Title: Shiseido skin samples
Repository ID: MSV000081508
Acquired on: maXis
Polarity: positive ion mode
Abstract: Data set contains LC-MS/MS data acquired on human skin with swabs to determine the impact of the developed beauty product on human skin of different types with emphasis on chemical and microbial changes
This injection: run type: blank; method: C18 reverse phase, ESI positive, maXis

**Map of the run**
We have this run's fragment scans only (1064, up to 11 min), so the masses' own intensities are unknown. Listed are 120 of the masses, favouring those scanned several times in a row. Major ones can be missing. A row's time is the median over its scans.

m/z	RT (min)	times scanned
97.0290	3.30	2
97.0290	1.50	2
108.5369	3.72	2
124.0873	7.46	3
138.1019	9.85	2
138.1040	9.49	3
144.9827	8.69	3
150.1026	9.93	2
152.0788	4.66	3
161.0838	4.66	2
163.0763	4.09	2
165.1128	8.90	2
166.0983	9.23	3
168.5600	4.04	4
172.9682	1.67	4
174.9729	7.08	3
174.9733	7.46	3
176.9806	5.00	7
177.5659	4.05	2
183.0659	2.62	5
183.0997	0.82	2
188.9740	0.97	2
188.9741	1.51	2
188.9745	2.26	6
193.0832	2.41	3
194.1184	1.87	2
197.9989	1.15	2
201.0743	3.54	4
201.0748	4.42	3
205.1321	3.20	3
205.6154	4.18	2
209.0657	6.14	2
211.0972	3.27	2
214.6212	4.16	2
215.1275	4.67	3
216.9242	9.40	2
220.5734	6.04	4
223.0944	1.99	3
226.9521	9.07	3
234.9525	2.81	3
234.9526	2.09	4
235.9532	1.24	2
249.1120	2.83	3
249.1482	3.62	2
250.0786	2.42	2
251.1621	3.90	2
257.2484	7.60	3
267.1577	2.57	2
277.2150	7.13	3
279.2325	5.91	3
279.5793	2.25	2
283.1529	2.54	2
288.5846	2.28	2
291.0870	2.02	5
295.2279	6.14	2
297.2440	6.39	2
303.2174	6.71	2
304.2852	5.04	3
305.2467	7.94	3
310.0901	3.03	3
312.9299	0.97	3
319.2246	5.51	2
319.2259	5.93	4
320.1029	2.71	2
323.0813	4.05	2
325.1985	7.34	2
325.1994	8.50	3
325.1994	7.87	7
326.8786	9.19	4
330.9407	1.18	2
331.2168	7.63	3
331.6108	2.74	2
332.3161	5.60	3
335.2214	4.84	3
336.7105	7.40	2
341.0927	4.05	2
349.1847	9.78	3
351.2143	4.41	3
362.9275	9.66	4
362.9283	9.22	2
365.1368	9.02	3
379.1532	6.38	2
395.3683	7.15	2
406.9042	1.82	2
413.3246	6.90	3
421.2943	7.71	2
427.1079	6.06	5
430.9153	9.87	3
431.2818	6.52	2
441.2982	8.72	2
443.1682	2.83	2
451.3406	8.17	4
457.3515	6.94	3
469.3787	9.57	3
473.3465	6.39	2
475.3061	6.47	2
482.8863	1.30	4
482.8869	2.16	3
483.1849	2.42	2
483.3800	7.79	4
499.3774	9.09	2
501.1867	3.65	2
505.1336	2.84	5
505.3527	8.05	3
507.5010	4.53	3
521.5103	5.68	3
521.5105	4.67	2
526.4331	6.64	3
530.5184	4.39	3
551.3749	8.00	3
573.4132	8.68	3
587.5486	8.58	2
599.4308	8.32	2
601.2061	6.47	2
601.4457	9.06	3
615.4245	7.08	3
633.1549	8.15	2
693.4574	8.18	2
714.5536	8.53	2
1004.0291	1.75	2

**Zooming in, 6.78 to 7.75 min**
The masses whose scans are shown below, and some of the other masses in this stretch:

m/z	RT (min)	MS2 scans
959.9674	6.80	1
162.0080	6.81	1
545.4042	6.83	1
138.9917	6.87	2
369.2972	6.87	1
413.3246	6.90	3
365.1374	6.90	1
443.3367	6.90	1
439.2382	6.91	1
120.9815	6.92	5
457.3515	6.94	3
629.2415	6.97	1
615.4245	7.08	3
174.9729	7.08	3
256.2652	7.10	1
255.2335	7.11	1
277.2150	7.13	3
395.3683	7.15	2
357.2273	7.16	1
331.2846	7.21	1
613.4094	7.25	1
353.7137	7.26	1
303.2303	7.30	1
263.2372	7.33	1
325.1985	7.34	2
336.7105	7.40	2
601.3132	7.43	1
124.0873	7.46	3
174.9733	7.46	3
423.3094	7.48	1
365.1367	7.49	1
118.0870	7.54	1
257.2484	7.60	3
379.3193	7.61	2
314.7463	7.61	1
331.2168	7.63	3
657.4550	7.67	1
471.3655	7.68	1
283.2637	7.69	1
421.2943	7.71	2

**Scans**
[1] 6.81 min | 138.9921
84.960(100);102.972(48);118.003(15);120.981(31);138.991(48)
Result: Probably not a sample metabolite as such: calcium adduct ion, CaCH7O5+.

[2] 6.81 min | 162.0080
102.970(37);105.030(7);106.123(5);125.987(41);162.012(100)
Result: Likely inorganic or metal-containing ion. A better scan would help confirm this.

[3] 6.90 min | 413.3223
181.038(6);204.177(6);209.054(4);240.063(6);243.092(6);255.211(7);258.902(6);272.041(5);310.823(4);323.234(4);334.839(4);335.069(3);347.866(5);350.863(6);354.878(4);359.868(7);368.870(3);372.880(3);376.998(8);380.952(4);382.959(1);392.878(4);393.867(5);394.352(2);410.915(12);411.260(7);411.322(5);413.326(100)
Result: Tentative composition C22H46NaO5+. This ion alone may not settle the call.

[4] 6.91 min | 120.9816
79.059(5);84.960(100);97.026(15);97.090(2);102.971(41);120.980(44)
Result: Losses from the precursor: H2O to 102.971, 2 H2O to 84.960. Formula: undetermined. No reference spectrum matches.

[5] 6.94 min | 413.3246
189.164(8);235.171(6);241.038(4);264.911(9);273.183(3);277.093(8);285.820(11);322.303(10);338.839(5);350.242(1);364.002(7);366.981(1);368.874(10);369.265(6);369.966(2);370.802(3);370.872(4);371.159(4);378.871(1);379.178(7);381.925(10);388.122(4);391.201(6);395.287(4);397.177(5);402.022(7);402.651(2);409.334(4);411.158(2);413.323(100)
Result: Tentative composition C22H46NaO5+. This ion alone may not settle the call.

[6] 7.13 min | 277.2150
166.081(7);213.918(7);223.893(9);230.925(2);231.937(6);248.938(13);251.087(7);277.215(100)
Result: Ion formula C16H30NaO2+; adduct and structure open. This ion alone may not settle the call.

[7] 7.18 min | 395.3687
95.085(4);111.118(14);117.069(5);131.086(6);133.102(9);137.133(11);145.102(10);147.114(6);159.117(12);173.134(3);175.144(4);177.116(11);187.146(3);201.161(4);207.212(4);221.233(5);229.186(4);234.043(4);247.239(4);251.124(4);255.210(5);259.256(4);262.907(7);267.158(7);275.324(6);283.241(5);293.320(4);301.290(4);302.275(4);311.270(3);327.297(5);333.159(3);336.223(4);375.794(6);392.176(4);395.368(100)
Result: Formula: undetermined. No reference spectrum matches.

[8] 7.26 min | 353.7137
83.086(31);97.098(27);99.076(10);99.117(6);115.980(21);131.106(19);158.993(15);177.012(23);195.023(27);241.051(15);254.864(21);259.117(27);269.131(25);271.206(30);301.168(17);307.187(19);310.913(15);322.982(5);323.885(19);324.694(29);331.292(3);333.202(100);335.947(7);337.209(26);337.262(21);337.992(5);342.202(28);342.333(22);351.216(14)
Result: Formula: undetermined. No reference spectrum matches.

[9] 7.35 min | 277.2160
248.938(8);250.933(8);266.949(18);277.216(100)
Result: Tentative composition C16H30NaO2+. This ion alone may not settle the call.

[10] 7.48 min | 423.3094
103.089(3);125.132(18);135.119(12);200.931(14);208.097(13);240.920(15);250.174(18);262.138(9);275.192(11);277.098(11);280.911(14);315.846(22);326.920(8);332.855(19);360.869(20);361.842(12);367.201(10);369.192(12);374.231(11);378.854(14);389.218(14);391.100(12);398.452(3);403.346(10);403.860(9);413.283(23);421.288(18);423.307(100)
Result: Formula: undetermined. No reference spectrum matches.

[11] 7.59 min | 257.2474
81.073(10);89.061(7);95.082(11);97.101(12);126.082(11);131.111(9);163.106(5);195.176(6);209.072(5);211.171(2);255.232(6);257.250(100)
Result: Assigned product ions: 195.176 C13H23O+, 97.101 C7H13+. Tentative composition C16H33O2+.

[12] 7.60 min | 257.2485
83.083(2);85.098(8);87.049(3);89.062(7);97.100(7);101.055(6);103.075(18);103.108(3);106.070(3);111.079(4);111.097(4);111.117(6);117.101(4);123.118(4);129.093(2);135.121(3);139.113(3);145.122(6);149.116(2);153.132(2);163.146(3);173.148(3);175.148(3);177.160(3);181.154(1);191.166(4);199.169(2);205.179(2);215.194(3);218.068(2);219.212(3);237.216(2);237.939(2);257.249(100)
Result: Ion formula C16H33O2+; adduct and structure open.

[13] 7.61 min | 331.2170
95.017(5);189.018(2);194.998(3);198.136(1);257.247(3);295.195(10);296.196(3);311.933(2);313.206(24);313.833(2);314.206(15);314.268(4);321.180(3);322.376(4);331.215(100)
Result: Losses from the precursor: H2O to 313.206, 2 H2O to 295.195. Formula: undetermined. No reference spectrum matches.

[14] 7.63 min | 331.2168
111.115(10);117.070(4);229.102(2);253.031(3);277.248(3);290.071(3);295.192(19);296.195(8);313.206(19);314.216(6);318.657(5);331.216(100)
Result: Losses from the precursor: H2O to 313.206. Formula candidates: C15H31N4O2S+ 0.09. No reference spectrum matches.

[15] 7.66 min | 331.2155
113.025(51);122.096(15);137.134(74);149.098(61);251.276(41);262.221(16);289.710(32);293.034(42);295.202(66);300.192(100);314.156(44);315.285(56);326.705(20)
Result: Formula: undetermined. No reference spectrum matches.

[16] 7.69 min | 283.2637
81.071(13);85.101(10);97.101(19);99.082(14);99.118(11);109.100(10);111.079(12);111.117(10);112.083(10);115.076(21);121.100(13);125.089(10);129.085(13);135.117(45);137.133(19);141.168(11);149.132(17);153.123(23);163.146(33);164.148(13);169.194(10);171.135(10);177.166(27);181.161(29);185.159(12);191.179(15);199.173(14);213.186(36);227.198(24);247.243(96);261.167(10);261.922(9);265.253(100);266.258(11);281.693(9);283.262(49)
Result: Ion formula C18H35O2+; adduct and structure open.

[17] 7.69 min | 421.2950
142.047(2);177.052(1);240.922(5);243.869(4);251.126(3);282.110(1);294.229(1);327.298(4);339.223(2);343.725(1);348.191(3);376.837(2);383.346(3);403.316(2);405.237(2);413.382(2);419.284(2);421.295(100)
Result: Ion formula C23H42NaO5+; adduct and structure open. This ion alone may not settle the call.

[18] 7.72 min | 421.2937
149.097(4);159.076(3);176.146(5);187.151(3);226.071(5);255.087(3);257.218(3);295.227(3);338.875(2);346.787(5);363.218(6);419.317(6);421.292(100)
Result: Ion formula C23H42NaO5+; adduct and structure open. This ion alone may not settle the call.

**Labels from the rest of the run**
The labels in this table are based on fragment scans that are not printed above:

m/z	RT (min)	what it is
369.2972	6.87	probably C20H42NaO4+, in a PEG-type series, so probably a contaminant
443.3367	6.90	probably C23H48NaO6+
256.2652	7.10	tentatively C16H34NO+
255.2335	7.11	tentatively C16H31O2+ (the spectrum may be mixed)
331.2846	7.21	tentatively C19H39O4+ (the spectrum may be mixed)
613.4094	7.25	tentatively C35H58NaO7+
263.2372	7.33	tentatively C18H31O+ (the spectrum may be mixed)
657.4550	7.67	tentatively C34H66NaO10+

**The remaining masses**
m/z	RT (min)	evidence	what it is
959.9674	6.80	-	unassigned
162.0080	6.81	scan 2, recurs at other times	probably an inorganic or metal-containing ion (perhaps background, or a peak's tail)
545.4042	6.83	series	probably an ethoxylated polymer, in a series 44.026 Da apart in neutral mass
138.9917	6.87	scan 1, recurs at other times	probably a calcium adduct ion (perhaps background, or a peak's tail)
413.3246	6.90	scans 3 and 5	tentatively C22H46NaO5+, in a PEG-type series, so probably a contaminant
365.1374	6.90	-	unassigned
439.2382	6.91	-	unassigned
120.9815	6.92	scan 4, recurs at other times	unassigned (perhaps background, or a peak's tail)
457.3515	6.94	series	probably an ethoxylated polymer, in a series 44.026 Da apart in neutral mass
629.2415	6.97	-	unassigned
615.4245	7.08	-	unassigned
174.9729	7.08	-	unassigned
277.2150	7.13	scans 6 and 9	probably C16H30NaO2+
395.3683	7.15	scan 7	unassigned
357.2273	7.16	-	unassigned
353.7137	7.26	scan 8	unassigned
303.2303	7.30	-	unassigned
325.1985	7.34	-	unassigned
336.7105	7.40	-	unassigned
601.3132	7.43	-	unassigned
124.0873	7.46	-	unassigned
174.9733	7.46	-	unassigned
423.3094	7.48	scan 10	unassigned
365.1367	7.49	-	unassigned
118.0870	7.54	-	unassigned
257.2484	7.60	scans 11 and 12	tentatively C16H33O2+
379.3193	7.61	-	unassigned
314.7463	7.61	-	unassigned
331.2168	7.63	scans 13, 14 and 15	unassigned
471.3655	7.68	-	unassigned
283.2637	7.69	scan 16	C18H35O2+
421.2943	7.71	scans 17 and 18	probably C23H42NaO5+